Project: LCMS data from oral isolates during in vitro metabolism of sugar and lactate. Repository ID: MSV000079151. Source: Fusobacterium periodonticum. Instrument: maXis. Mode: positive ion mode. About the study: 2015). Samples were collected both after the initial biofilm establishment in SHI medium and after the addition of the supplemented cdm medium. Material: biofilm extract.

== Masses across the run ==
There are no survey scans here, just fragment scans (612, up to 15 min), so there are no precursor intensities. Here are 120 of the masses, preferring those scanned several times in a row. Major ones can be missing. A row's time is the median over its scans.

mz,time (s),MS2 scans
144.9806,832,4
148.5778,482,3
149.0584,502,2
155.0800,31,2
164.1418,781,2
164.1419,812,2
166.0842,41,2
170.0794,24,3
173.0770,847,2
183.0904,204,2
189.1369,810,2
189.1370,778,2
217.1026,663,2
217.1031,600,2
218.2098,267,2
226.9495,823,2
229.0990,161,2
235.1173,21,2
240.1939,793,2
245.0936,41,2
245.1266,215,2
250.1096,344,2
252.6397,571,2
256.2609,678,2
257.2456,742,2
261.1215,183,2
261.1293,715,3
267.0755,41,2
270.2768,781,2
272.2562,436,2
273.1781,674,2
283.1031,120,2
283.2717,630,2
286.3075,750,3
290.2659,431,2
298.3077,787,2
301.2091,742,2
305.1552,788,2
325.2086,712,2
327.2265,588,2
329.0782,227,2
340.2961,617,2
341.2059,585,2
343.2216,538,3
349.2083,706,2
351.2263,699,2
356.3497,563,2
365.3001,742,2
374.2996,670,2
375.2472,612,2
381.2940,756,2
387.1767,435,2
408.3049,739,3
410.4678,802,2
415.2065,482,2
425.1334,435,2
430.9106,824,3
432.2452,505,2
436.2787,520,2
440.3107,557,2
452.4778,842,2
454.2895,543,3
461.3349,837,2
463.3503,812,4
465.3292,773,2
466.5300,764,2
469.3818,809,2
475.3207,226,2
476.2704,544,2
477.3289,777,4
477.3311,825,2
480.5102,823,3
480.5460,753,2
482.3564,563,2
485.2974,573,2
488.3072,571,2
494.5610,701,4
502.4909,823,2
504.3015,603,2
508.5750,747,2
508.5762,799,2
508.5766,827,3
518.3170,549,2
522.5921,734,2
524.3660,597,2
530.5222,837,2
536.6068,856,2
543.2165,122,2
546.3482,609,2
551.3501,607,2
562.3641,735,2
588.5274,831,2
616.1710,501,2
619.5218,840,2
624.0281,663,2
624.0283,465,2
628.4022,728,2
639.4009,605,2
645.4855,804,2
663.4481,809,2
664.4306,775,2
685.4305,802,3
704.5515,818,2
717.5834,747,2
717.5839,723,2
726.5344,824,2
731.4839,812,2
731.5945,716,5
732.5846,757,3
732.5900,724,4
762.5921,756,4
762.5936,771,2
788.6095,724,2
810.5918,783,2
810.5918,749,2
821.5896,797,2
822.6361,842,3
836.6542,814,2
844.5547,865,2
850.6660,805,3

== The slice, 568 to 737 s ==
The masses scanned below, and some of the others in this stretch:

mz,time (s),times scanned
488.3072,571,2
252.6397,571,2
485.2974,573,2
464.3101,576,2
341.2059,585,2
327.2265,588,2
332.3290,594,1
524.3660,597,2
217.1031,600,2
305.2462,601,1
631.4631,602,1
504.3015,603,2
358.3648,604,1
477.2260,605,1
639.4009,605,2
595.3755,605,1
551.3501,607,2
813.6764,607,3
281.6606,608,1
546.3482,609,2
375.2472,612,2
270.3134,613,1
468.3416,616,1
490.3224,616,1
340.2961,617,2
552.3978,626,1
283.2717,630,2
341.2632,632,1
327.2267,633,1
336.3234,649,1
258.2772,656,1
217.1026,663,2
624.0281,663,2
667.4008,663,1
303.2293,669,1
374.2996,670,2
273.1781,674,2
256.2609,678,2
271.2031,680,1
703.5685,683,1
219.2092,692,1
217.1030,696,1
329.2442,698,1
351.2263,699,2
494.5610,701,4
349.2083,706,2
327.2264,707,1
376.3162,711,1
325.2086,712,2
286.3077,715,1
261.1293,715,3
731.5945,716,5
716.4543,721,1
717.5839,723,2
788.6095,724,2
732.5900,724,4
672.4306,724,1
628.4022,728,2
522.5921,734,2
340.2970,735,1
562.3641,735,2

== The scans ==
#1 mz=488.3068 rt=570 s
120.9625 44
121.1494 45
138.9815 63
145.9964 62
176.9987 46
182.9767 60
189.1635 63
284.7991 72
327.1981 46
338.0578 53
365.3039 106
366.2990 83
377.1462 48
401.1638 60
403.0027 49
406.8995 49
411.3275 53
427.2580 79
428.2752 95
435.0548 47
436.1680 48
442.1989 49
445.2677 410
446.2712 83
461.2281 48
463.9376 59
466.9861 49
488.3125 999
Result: The ion is C23H48NNaO6P+. A better scan would help confirm this.

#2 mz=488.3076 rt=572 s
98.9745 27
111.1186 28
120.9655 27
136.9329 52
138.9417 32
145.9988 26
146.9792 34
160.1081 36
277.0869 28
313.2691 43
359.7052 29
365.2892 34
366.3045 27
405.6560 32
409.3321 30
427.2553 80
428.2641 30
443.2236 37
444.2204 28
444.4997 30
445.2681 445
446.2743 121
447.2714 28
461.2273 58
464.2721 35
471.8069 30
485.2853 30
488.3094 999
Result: A weak lead: LPE O-18:1, C23H48NO6P, [M+Na]+. A better scan would help confirm this.
Annotated peaks:
138.9417: CO6P+
427.2553: C21H41NaO5P+ (loss of C2H7NO)
445.2681: C21H43NaO6P+ (loss of C2H5N)
488.3094: C23H48NNaO6P+ (precursor)

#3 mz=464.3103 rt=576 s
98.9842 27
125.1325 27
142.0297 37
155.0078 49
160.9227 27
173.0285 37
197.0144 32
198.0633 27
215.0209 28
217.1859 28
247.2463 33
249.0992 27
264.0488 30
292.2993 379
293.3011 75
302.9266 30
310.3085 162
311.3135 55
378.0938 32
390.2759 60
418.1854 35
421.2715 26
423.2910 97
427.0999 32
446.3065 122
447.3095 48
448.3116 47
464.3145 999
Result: Small ions: 125.1325 C9H17+. Formula: undetermined. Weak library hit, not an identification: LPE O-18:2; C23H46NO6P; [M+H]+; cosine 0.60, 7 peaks.

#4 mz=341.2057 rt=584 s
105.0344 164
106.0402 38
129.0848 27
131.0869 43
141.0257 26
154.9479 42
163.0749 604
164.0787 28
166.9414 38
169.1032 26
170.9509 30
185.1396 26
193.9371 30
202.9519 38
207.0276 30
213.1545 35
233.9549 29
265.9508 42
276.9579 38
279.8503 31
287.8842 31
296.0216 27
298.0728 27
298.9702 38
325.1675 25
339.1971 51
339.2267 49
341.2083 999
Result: Ion formula probably C20H30NaO3+. Another ion of the same compound would help confirm this.
Annotated peaks:
105.0344: C7H5O+
131.0869: C10H11+
163.0749: C10H11O2+
341.2083: C20H30NaO3+ (precursor)

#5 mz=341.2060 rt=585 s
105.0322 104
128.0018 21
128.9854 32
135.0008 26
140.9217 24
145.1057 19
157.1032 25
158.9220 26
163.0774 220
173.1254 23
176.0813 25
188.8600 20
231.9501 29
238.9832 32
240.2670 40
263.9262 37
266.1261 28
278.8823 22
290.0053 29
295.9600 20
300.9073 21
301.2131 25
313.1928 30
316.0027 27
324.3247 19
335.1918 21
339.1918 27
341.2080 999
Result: Ion formula probably C20H30NaO3+. Another ion of the same compound would help confirm this.

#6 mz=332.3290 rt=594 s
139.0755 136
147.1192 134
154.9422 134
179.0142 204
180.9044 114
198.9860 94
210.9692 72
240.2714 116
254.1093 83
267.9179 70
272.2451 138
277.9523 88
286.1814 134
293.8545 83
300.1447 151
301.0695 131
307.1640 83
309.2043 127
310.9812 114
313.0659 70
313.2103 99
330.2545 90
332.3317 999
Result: Ion formula probably C23H42N+. A better scan would help confirm this. Much of the strong signal is not assigned to this ion.

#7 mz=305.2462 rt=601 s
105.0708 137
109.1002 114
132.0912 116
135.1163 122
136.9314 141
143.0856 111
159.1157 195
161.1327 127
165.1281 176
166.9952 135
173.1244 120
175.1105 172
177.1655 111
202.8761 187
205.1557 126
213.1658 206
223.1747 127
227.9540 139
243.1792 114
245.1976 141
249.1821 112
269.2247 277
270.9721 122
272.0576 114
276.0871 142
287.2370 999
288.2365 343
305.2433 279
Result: Ion formula probably C20H33O2+.

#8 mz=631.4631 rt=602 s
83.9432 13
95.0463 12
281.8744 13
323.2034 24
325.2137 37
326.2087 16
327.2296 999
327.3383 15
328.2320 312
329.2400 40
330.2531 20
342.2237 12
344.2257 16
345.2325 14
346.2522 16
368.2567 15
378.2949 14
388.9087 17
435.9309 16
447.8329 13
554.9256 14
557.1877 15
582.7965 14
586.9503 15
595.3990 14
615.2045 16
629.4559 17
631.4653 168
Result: Ion formula probably C40H64NaO4+.

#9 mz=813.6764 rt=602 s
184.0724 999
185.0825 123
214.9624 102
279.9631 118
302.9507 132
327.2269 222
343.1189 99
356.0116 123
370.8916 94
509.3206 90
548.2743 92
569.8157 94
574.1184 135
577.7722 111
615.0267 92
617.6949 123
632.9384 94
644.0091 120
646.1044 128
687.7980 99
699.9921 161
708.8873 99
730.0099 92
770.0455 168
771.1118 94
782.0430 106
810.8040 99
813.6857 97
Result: Ion formula probably C47H92N2O6P+. What was isolated is the M+2 isotope of that ion.

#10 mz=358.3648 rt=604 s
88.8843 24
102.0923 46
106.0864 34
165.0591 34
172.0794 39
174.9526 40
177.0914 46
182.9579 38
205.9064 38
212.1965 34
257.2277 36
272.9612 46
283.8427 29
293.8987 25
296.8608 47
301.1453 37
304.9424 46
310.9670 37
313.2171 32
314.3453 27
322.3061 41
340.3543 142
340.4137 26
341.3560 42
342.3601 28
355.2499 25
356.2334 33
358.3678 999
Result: Ion formula probably C22H48NO2+. A better scan would help confirm this.

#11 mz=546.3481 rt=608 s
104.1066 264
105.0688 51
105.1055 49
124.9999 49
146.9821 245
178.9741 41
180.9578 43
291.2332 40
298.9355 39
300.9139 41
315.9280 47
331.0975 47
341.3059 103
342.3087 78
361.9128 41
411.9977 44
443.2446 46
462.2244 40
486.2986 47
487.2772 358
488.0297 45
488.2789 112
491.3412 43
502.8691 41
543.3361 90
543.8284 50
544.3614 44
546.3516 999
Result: A weak lead: LPC 18:0, C26H54NO7P, [M+Na]+. A better scan would help confirm this.
Annotated peaks:
104.1066: C5H14NO+
178.9741: C4H4O6P+
291.2332: C19H31O2+
341.3059: C21H41O3+
486.2986: C23H46NNaO6P+ (loss of C3H8O)
487.2772: C23H45NaO7P+ (loss of C3H9N)
491.3412: C24H53NaO6P+ (loss of C2HNO)
546.3516: C26H54NNaO7P+ (precursor)

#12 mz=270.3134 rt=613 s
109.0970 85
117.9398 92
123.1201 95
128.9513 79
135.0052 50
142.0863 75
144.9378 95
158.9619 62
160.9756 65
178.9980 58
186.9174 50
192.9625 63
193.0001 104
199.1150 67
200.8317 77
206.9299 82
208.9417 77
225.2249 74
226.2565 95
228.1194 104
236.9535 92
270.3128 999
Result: Ion formula probably C18H40N+. A better scan would help confirm this.

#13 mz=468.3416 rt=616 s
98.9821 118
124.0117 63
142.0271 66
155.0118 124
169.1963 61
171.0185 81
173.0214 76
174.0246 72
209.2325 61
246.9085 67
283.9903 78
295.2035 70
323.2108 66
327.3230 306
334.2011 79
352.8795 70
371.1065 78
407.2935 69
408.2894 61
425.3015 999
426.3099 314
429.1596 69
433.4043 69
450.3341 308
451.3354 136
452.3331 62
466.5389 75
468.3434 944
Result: A weak lead: LPE O-18:0, C23H50NO6P, [M+H]+. A better scan would help confirm this.
Annotated peaks:
98.9821: H4O4P+
169.1963: C12H25+
171.0185: C7H8O3P+
295.2035: C14H32O4P+
327.3230: C21H43O2+
407.2935: C21H44O5P+ (loss of C2H7NO)
408.2894: C20H43NO5P+ (loss of C3H8O)
425.3015: C21H46O6P+ (loss of C2H5N)
450.3341: C23H49NO5P+ (loss of H2O)
468.3434: C23H51NO6P+ (precursor)

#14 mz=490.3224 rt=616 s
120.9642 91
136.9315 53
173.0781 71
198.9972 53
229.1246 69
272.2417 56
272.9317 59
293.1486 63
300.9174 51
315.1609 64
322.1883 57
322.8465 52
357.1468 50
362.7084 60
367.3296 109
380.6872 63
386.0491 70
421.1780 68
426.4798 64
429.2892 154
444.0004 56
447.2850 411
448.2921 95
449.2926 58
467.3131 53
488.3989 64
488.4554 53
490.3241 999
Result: Elutes with scan 13, and together they fit one molecule, C23H50NO6P, as [M+H]+ there and [M+Na]+ here. That would make the ion C23H50NNaO6P+.

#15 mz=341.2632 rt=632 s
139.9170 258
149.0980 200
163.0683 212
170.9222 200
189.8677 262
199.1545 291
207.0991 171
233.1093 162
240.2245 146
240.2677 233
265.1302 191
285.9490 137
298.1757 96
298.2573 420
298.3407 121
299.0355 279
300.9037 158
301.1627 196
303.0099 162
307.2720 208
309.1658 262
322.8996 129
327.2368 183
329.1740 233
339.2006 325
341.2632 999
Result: Neutral losses: H2S to 307.2720, HNCO to 298.2573. Formula: undetermined. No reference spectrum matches.

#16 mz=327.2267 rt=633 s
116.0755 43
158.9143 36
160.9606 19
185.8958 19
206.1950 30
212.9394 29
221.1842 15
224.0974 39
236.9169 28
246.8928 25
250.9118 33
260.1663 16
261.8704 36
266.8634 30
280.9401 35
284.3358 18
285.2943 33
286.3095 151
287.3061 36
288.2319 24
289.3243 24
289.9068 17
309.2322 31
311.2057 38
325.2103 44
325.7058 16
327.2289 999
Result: Ion formula probably C20H32NaO2+. Another ion of the same compound would help confirm this.

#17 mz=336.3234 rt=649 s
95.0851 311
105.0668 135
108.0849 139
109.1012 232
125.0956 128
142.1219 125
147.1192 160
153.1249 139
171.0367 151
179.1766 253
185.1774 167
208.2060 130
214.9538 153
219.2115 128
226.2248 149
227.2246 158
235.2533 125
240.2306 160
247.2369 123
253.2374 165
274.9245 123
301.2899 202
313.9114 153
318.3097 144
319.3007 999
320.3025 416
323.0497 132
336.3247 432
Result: Ion formula probably C22H42NO+. A better scan would help confirm this.

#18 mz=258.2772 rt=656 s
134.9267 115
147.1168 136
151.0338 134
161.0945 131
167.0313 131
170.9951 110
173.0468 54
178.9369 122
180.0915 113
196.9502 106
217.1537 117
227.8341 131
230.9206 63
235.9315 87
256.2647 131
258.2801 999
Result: Ion formula probably C16H36NO+. A better scan would help confirm this. Much of the strong signal is not assigned to this ion.

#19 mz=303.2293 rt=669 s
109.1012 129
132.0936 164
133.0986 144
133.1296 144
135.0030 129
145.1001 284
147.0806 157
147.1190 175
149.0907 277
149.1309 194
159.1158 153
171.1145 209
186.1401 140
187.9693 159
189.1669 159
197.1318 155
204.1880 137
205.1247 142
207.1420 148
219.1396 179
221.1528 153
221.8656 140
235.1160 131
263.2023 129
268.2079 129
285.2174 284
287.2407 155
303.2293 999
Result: The ion is C20H31O2+. A better scan would help confirm this.

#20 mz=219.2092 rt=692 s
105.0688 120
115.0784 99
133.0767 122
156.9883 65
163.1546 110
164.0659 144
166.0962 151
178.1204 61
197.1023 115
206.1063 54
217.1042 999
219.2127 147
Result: Ion formula probably C16H27+. May be an in-source fragment. Much of the strong signal is not assigned to this ion.

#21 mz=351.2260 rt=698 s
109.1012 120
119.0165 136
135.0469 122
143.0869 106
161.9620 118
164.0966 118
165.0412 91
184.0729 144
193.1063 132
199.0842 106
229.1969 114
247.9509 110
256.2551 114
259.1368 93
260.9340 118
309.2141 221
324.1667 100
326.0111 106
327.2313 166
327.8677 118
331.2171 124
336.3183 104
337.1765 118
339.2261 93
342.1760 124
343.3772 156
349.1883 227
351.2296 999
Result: Neutral losses: HF to 331.2171, C2H2O to 309.2141. Formula: undetermined. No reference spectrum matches.

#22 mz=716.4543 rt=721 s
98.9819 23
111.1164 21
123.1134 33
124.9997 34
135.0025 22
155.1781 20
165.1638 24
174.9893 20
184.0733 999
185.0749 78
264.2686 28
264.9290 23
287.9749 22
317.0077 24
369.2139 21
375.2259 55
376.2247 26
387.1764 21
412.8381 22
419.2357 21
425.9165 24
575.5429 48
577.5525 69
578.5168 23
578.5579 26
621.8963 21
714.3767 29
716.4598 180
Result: A weak lead: PS 31:3, C37H66NO10P, [M+H]+.

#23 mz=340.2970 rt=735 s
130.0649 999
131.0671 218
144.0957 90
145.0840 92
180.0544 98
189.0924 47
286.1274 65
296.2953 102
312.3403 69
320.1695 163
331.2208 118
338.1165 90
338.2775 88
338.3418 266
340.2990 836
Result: Tentative formulas, best first: C19H38N3O2+ 0.17. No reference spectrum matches.

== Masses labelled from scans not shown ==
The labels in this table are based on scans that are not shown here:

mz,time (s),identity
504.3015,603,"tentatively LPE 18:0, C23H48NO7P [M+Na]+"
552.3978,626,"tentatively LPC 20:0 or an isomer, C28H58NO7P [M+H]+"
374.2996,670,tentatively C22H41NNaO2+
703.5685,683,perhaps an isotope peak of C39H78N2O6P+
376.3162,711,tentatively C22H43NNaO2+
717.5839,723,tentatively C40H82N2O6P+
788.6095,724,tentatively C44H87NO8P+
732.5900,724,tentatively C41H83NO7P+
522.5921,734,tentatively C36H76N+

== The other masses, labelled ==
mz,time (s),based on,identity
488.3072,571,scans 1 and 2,"tentatively LPE O-18:1, C23H48NO6P [M+Na]+"
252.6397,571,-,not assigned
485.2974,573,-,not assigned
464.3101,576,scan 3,not assigned
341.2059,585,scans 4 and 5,tentatively C20H30NaO3+
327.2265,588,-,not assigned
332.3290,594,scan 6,tentatively C23H42N+ (the spectrum may be mixed)
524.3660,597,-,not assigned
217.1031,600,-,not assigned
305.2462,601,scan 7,tentatively C20H33O2+
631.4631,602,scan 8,tentatively C40H64NaO4+
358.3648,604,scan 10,tentatively C22H48NO2+
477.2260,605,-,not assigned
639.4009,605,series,"probably an ethoxylated polymer, in a series 44.026 Da apart in neutral mass"
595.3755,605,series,"probably an ethoxylated polymer, in a series 44.026 Da apart in neutral mass"
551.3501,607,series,"probably an ethoxylated polymer, in a series 44.026 Da apart in neutral mass"
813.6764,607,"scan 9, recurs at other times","perhaps an isotope peak of C47H92N2O6P+ (perhaps background, or a peak's tail)"
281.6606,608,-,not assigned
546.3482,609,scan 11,"tentatively LPC 18:0, C26H54NO7P [M+Na]+"
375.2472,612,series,"probably an ethoxylated polymer, in a series 44.026 Da apart in neutral mass"
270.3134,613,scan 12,tentatively C18H40N+
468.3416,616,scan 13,"tentatively LPE O-18:0, C23H50NO6P [M+H]+"
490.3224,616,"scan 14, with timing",probably [M+Na]+ of the molecule that gives 468.3416 (tentatively LPE O-18:0)
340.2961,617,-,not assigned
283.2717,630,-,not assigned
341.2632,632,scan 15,not assigned
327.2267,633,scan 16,tentatively C20H32NaO2+
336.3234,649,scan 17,tentatively C22H42NO+
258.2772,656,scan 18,tentatively C16H36NO+ (the spectrum may be mixed)
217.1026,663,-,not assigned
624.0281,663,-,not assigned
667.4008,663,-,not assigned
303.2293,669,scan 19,probably C20H31O2+
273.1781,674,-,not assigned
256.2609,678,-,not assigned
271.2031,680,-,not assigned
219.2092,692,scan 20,tentatively C16H27+ (the spectrum may be mixed)
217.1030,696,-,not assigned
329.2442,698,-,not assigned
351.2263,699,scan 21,not assigned
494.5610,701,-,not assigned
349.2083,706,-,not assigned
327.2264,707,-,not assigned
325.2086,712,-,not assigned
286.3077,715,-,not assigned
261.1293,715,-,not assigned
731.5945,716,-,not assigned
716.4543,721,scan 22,"tentatively PS 31:3, C37H66NO10P [M+H]+, though it lies in a PEG-type series"
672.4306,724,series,"probably an ethoxylated polymer, in a series 44.026 Da apart in neutral mass"
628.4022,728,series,"probably an ethoxylated polymer, in a series 44.026 Da apart in neutral mass"
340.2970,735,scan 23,not assigned
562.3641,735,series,"probably an ethoxylated polymer, in a series 44.026 Da apart in neutral mass"

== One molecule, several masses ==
- At 616 s, 2 masses probably come from one molecule, tentatively LPE O-18:0 (C23H50NO6P): 468.3416 [M+H]+ and 490.3224 [M+Na]+.